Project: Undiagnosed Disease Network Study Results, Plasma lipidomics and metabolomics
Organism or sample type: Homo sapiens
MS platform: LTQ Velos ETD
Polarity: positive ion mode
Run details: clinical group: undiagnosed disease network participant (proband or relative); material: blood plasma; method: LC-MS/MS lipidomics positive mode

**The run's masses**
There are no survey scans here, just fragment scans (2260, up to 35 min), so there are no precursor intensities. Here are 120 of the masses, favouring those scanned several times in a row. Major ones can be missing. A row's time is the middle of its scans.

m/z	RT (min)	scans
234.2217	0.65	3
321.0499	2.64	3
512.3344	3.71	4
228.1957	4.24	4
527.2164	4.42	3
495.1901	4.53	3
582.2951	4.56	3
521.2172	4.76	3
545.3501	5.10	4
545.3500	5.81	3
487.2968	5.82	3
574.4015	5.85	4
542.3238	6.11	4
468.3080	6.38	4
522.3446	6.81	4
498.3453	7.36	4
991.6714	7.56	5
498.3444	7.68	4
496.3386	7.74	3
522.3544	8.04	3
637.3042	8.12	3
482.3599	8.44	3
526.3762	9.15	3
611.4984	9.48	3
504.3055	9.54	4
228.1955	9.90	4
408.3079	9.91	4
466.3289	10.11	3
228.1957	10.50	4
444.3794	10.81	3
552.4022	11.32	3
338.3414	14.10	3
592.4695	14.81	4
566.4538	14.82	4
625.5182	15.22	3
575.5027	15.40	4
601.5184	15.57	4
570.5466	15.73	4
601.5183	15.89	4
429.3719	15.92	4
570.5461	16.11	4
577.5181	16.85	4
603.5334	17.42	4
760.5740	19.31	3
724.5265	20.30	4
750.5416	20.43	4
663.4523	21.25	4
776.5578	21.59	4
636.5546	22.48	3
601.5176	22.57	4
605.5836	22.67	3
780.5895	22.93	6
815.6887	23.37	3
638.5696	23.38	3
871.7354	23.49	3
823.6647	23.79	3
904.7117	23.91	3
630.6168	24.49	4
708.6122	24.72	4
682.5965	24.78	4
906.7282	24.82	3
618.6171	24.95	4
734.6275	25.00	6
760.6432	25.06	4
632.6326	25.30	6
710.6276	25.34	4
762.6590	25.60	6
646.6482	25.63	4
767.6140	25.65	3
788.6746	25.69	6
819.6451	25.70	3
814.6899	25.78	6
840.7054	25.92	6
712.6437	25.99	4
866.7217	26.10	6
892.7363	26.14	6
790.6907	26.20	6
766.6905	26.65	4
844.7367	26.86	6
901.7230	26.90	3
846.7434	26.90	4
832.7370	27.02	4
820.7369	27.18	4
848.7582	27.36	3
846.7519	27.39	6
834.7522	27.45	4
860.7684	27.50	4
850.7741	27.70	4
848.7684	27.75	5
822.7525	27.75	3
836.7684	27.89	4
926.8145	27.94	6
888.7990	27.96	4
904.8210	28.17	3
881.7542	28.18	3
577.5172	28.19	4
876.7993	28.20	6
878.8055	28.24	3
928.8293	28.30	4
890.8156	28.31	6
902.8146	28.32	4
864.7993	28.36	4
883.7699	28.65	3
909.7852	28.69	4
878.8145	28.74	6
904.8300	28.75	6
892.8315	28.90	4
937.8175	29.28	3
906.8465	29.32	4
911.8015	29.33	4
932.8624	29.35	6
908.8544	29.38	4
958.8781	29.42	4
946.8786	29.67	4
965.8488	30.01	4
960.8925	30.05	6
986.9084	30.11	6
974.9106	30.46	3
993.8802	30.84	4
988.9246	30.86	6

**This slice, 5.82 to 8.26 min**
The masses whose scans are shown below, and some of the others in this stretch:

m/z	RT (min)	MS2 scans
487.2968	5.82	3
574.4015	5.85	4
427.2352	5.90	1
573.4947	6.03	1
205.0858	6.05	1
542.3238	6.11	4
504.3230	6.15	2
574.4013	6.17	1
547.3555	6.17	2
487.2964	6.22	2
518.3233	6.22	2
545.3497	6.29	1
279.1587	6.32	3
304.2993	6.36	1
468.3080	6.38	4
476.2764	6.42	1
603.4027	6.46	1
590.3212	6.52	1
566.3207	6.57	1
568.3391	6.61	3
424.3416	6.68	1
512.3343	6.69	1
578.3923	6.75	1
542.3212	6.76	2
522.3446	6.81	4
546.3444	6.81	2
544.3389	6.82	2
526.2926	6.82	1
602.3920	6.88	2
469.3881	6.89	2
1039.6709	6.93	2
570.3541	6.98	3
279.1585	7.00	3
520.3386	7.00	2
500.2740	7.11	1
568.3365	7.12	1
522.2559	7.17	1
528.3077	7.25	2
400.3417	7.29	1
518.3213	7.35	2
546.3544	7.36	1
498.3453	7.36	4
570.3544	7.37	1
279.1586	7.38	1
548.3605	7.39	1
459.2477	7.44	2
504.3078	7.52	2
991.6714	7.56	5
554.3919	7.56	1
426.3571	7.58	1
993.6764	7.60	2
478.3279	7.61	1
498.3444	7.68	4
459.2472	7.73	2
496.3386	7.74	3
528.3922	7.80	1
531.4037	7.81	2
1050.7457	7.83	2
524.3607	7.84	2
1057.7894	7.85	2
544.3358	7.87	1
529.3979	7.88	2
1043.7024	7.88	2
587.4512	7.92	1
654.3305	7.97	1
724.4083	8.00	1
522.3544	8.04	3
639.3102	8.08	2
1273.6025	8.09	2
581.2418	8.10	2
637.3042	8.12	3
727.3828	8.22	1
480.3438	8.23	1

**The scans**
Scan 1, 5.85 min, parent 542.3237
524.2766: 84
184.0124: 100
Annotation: Ion formula probably C28H49NO7P+. This scan alone may not settle the call. (p = 0.88)

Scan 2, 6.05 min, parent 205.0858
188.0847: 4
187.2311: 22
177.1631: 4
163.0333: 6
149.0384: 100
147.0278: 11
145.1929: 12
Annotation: Ion formula probably C12H13O3+. This scan alone may not settle the call.

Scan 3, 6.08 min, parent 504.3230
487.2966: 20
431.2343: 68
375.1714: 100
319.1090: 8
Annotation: Ion formula probably C29H47NO4P+. (p = 0.59).
Peaks: 319.1090 C17H20O4P+ loss of C12H27N | 375.1714 C21H28O4P+ loss of C8H19N | 431.2343 C25H36O4P+ loss of C4H11N | 487.2966 C29H44O4P+ loss of NH3
Possible structures for C29H43O4P [M+NH4]+ (probability): 0.47 CC(C)(C)c1cc2c(c(C(C)(C)C)c1)OP(=O)(O)Oc1c(cc(C(C)(C)C)cc1C(C)(C)C)C2 | 0.53 none of these

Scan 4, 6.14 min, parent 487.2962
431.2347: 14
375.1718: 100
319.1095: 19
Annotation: Tentatively CC(C)(C)c1cc2c(c(C(C)(C)C)c1)OP(=O)(O)Oc1c(cc(C(C)(C)C)cc1C(C)(C)C)C2 (C29H43O4P, [M+H]+). (p = 0.54). Likely class: Organic phosphoric acids and derivatives.
Peaks: 319.1095 C17H20O4P+ loss of C12H24 | 375.1718 C21H28O4P+ loss of C8H16 | 431.2347 C25H36O4P+ loss of C4H8
Possible structures for C29H43O4P [M+H]+ (probability): 0.54 CC(C)(C)c1cc2c(c(C(C)(C)C)c1)OP(=O)(O)Oc1c(cc(C(C)(C)C)cc1C(C)(C)C)C2 | 0.04 CC(C)(C)c1ccc2c(C(C)(C)C)c1Cc1c(C(C)(C)C)ccc(c1C(C)(C)C)OP(=O)(O)O2 | 0.04 COP1(=O)Oc2c(cc(C(C)(C)C)cc2C(C)(C)C)-c2cc(C(C)(C)C)cc(C(C)(C)C)c2O1 | 0.04 CC(C)(C)c1cc2c(c(C(C)(C)C)c1)Cc1c(cc(C(C)(C)C)cc1C(C)(C)C)OP(=O)(O)O2 | 0.34 none of these

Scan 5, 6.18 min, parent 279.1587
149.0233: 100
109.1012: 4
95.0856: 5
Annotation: [M+H]+ of C16H22O4; a weak lead is Dibutyl phthalate, CCCCOC(=O)c1ccccc1C(=O)OCCCC or something close to it. (p = 0.51). Likely class: Benzene and substituted derivatives.
Peaks: 95.0856 C7H11+ loss of C9H12O4 | 109.1012 C8H13+ loss of C8H10O4 | 149.0233 C8H5O3+ loss of C8H18O

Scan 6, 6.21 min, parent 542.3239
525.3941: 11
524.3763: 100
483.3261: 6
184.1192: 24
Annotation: Ion formula probably C28H49NO7P+. This scan alone may not settle the call. Much of the strong signal is not assigned to this ion.

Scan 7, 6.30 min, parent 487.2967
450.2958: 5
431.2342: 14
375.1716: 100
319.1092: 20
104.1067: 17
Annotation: Tentatively CC(C)(C)c1cc2c(c(C(C)(C)C)c1)OP(=O)(O)Oc1c(cc(C(C)(C)C)cc1C(C)(C)C)C2 (C29H43O4P, [M+H]+). (p = 0.52).
Peaks: 319.1092 C17H20O4P+ loss of C12H24 | 375.1716 C21H28O4P+ loss of C8H16 | 431.2342 C25H36O4P+ loss of C4H8
Possible structures for C29H43O4P [M+H]+ (probability): 0.52 CC(C)(C)c1cc2c(c(C(C)(C)C)c1)OP(=O)(O)Oc1c(cc(C(C)(C)C)cc1C(C)(C)C)C2 | 0.04 CC(C)(C)c1ccc2c(C(C)(C)C)c1Cc1c(C(C)(C)C)ccc(c1C(C)(C)C)OP(=O)(O)O2 | 0.04 COP1(=O)Oc2c(cc(C(C)(C)C)cc2C(C)(C)C)-c2cc(C(C)(C)C)cc(C(C)(C)C)c2O1 | 0.04 CC(C)(C)c1cc2c(c(C(C)(C)C)c1)Cc1c(cc(C(C)(C)C)cc1C(C)(C)C)OP(=O)(O)O2 | 0.36 none of these

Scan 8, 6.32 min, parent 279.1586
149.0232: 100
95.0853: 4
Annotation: [M+H]+ of C16H22O4; a weak lead is Dibutyl phthalate, CCCCOC(=O)c1ccccc1C(=O)OCCCC or something close to it. (p = 0.52). Likely class: Benzene and substituted derivatives.
Peaks: 95.0853 C7H11+ loss of C9H12O4 | 149.0232 C8H5O3+ loss of C8H18O

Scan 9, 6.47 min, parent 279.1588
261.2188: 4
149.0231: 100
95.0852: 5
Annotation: [M+H]+ of C16H22O4; a weak lead is Dibutyl phthalate, CCCCOC(=O)c1ccccc1C(=O)OCCCC or something close to it. (p = 0.51).
Peaks: 95.0852 C7H11+ loss of C9H12O4 | 149.0231 C8H5O3+ loss of C8H18O

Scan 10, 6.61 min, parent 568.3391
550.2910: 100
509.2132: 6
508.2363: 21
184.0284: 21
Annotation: Ion formula C30H51NO7P+; adduct and structure open. This scan alone may not settle the call. Much of the strong signal is not assigned to this ion.

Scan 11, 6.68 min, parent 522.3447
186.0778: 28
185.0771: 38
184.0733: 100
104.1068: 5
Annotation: Ion formula probably C26H51NO7P+. What was isolated is the M+2 isotope of that ion. (p = 0.50)

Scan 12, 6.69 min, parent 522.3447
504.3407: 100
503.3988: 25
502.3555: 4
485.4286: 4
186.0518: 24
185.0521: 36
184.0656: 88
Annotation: Ion formula probably C26H51NO7P+. What was isolated is the M+2 isotope of that ion. (p = 0.56)

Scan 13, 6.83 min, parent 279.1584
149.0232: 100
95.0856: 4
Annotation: [M+H]+ of C16H22O4; a weak lead is Dibutyl phthalate, CCCCOC(=O)c1ccccc1C(=O)OCCCC or something close to it. (p = 0.52). Likely class: Benzene and substituted derivatives.
Peaks: 95.0856 C7H11+ loss of C9H12O4 | 149.0232 C8H5O3+ loss of C8H18O

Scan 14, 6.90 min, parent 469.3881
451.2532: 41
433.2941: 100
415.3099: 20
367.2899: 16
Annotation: Ion formula probably C28H53O5+. This scan alone may not settle the call. Much of the strong signal is not assigned to this ion.

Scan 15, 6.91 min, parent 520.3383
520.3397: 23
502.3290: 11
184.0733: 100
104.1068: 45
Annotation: Fragments are those of a lysophosphatidylcholine. Mass fits LPC 18:2, C26H50NO7P, as [M+H]+.
Peaks: 104.1068 C5H14NO+ | 184.0733 C5H15NO4P+ | 502.3290 C26H49NO6P+ loss of H2O | 520.3397 C26H51NO7P+ (precursor)

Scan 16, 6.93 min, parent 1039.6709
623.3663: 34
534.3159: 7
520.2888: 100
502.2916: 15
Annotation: Appears at about the same time as scan 15, and the two masses fit one molecule, C26H50NO7P, as [M+H]+ there and [2M+H]+ here. So this ion is probably C52H101N2O14P2+.

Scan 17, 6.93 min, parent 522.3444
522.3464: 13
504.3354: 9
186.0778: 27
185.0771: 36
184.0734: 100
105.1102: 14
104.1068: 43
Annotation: Tentatively the lipid LPC 18:2 (C26H50NO7P, [M+H]+). What was isolated is the M+2 isotope of that ion. (p = 0.66)

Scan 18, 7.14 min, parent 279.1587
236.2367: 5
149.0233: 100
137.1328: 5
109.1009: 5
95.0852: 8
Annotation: [M+H]+ of C16H22O4; a weak lead is Dibutyl phthalate, CCCCOC(=O)c1ccccc1C(=O)OCCCC or something close to it. (p = 0.51). Likely class: Benzene and substituted derivatives.
Peaks: 95.0852 C7H11+ loss of C9H12O4 | 109.1009 C8H13+ loss of C8H10O4 | 137.1328 C10H17+ loss of C6H6O4 | 149.0233 C8H5O3+ loss of C8H18O

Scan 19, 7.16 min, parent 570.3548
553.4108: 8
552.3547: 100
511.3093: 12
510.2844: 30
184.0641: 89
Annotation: Ion formula C30H53NO7P+; adduct and structure open. This scan alone may not settle the call. Much of the strong signal is not assigned to this ion.

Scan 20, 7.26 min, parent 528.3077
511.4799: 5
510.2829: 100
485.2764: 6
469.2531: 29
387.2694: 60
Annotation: Ion formula C27H47NO7P+; adduct and structure open. This scan alone may not settle the call.

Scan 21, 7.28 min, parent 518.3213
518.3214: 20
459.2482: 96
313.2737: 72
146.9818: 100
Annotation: Tentatively the lipid LPC 16:0 (C24H50NO7P, [M+Na]+). (p = 0.64).
Peaks: 146.9818 C2H5NaO4P+ | 313.2737 C19H37O3+ | 459.2482 C21H41NaO7P+ loss of C3H9N | 518.3214 C24H50NNaO7P+ (precursor)

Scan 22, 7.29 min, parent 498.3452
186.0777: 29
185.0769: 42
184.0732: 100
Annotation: Ion formula C24H51NO7P+; adduct and structure open. (p = 0.90) Likely class: Glycerophospholipids. What was isolated is the M+2 isotope of that ion.

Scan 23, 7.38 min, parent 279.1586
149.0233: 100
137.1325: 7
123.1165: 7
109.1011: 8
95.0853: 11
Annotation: [M+H]+ of C16H22O4; a weak lead is Dibutyl phthalate, CCCCOC(=O)c1ccccc1C(=O)OCCCC or something close to it. (p = 0.51).
Peaks: 95.0853 C7H11+ loss of C9H12O4 | 109.1011 C8H13+ loss of C8H10O4 | 123.1165 C9H15+ loss of C7H8O4 | 137.1325 C10H17+ loss of C6H6O4 | 149.0233 C8H5O3+ loss of C8H18O

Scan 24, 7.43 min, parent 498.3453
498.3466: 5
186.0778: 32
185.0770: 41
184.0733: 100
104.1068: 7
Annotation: Ion formula probably C24H51NO7P+. (p = 0.89) Likely class: Glycerophospholipids. What was isolated is the M+2 isotope of that ion.

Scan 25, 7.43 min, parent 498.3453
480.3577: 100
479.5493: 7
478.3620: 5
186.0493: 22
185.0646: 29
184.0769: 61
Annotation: Ion formula probably C24H51NO7P+. What was isolated is the M+2 isotope of that ion.

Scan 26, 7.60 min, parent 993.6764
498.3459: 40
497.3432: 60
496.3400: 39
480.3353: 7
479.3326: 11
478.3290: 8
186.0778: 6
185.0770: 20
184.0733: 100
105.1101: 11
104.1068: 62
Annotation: Ion formula probably C48H101N2O14P2+. What was isolated is the M+2 isotope of that ion. (p = 0.89)

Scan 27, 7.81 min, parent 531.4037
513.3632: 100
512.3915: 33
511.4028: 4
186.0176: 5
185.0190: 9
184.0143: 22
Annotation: Ion formula probably C33H55O5+. This scan alone may not settle the call. Much of the strong signal is not assigned to this ion.

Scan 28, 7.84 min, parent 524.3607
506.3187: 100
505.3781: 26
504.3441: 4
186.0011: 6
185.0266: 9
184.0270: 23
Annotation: Ion formula C26H53NO7P+; adduct and structure open. What was isolated is the M+2 isotope of that ion.

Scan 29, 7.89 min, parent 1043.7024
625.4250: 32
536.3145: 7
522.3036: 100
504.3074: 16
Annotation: Ion formula C52H105N2O14P2+; adduct and structure open. This scan alone may not settle the call. Much of the strong signal is not assigned to this ion.

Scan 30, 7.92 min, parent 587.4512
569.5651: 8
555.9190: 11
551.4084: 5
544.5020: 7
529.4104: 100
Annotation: Formula candidates: C33H63O8+, score 0.14.

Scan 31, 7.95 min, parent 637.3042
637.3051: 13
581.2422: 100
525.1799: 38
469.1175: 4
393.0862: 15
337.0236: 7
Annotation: Ion formula probably C33H51O8P2+. This ion alone may not settle the call. (p = 0.69).
Peaks: 337.0236 C11H15O8P2+ | 393.0862 C15H23O8P2+ | 469.1175 C21H27O8P2+ loss of C12H24 | 525.1799 C25H35O8P2+ loss of C8H16 | 581.2422 C29H43O8P2+ loss of C4H8 | 637.3051 C33H51O8P2+ (precursor)

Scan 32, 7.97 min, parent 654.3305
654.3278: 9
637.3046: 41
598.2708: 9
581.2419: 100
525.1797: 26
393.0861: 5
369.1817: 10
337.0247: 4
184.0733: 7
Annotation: Ion formula probably C33H54NO8P2+. (p = 0.58).
Peaks: 184.0733 C5H15NO4P+ | 369.1817 C19H30O5P+ | 393.0861 C15H23O8P2+ | 525.1797 C25H35O8P2+ loss of C8H19N | 581.2419 C29H43O8P2+ loss of C4H11N | 598.2708 C29H46NO8P2+ loss of C4H8 | 637.3046 C33H51O8P2+ loss of NH3 | 654.3278 C33H54NO8P2+ (precursor)
Possible structures for C33H50O8P2 [M+NH4]+ (probability): 0.33 CC(C)(C)c1ccc(OP2(=O)OCC3(CO2)COP(=O)(Oc2ccc(C(C)(C)C)cc2C(C)(C)C)OC3)c(C(C)(C)C)c1 | 0.67 none of these

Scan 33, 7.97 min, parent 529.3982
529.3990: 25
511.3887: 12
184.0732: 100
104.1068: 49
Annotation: Losses from the precursor: H2O to 511.3887. Formula candidates: C32H53N2O4+, score 0.81; C25H58N2O7P+, score 0.17. If right, neutral C32H52N2O4, [M+H]+. If C32H53N2O4+: fragment formulas: 511.3887 C32H51N2O3+, 104.1068 C5H14NO+.

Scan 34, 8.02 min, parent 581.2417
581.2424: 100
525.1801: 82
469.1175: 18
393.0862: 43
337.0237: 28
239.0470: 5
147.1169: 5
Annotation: Losses from the precursor: C4H8 to 525.1801. Fragments with one fitting formula: 147.1169 C11H15+. Formula candidates: C29H43O8P2+, score 0.20.

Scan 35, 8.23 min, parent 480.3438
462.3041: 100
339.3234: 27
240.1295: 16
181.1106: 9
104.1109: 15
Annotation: Ion formula probably C24H51NO6P+. Much of the strong signal is not assigned to this ion.

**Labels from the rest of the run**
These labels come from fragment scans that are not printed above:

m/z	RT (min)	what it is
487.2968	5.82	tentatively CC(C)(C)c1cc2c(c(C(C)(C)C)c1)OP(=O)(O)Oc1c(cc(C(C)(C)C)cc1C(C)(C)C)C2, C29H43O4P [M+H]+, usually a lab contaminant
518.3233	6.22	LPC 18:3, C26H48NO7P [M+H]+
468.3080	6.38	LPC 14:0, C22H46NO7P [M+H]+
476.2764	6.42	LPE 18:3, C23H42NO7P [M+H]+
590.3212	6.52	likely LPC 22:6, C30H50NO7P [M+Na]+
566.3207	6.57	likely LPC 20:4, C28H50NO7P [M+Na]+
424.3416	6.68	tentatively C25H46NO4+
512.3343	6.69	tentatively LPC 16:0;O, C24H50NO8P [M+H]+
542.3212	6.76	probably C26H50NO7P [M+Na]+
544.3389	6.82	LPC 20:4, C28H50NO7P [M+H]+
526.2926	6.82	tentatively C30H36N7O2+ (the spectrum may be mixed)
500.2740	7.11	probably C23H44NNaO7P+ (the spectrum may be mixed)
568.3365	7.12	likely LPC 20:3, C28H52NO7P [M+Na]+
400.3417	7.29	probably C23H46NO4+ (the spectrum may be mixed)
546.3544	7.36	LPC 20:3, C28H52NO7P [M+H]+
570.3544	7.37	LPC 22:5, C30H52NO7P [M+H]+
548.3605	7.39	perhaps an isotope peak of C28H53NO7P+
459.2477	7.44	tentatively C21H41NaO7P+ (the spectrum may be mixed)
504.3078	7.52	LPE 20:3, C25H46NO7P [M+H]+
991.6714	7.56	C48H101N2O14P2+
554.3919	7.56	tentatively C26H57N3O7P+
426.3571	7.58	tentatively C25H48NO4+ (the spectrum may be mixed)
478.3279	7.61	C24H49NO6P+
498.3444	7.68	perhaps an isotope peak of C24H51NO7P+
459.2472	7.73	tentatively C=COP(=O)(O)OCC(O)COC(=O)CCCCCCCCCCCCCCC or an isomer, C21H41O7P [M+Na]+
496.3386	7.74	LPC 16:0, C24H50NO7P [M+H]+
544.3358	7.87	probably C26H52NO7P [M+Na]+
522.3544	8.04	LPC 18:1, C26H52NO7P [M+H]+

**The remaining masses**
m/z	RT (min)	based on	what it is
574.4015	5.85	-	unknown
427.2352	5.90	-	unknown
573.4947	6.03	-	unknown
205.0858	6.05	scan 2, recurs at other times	tentatively C12H13O3+ (perhaps background, or a peak's tail)
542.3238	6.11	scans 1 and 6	tentatively C28H49NO7P+
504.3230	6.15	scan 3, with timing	probably [M+NH4]+ of the molecule that gives 487.2964 (C29H43O4P), usually a lab contaminant
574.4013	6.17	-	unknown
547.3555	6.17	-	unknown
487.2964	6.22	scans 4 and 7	tentatively CC(C)(C)c1cc2c(c(C(C)(C)C)c1)OP(=O)(O)Oc1c(cc(C(C)(C)C)cc1C(C)(C)C)C2, C29H43O4P [M+H]+, usually a lab contaminant
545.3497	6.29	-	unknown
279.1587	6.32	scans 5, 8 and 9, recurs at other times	tentatively Dibutyl phthalate or an isomer, C16H22O4 [M+H]+, usually a lab contaminant (perhaps background, or a peak's tail)
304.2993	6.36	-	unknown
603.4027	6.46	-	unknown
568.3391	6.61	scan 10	probably C30H51NO7P+ (the spectrum may be mixed)
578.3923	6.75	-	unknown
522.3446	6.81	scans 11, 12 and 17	perhaps an isotope peak of C26H51NO7P+
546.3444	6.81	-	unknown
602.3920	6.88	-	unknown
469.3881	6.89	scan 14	tentatively C28H53O5+ (the spectrum may be mixed)
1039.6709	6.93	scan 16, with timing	probably [2M+H]+ of the molecule that gives 520.3386 (LPC 18:2)
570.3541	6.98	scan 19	probably C30H53NO7P+ (the spectrum may be mixed)
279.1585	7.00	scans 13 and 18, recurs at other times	tentatively Dibutyl phthalate or an isomer, C16H22O4 [M+H]+, usually a lab contaminant (perhaps background, or a peak's tail)
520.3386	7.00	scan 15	LPC 18:2, C26H50NO7P [M+H]+
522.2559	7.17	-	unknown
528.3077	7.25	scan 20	probably C27H47NO7P+
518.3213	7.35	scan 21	tentatively LPC 16:0, C24H50NO7P [M+Na]+
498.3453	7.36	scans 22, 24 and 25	perhaps an isotope peak of C24H51NO7P+
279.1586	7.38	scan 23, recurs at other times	tentatively Dibutyl phthalate or an isomer, C16H22O4 [M+H]+, usually a lab contaminant (perhaps background, or a peak's tail)
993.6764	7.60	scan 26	perhaps an isotope peak of C48H101N2O14P2+
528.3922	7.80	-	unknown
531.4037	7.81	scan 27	tentatively C33H55O5+ (the spectrum may be mixed)
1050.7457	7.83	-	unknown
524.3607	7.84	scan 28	perhaps an isotope peak of C26H53NO7P+
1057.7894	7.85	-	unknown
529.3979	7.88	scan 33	unknown
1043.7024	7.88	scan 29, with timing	probably [2M+H]+ of the molecule that gives 544.3358 (C26H52NO7P)
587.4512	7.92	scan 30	unknown
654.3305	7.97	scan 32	tentatively C33H54NO8P2+
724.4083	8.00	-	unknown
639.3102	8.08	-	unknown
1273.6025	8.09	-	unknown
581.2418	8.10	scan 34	unknown
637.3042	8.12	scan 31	tentatively C33H51O8P2+
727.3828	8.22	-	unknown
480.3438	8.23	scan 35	tentatively C24H51NO6P+ (the spectrum may be mixed)

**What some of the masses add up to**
- At 6.22 min, 2 masses probably come from one molecule, tentatively CC(C)(C)c1cc2c(c(C(C)(C)C)c1)OP(=O)(O)Oc1c(cc(C(C)(C)C)cc1C(C)(C)C)C2 (C29H43O4P), usually a lab contaminant: 487.2964 [M+H]+ and 504.3230 [M+NH4]+.
- At 7.00 min, 2 masses probably come from one molecule, LPC 18:2 (C26H50NO7P): 520.3386 [M+H]+ and 1039.6709 [2M+H]+.
- At 7.87 min, 2 masses probably come from one molecule, C26H52NO7P: 544.3358 [M+Na]+ and 1043.7024 [2M+H]+.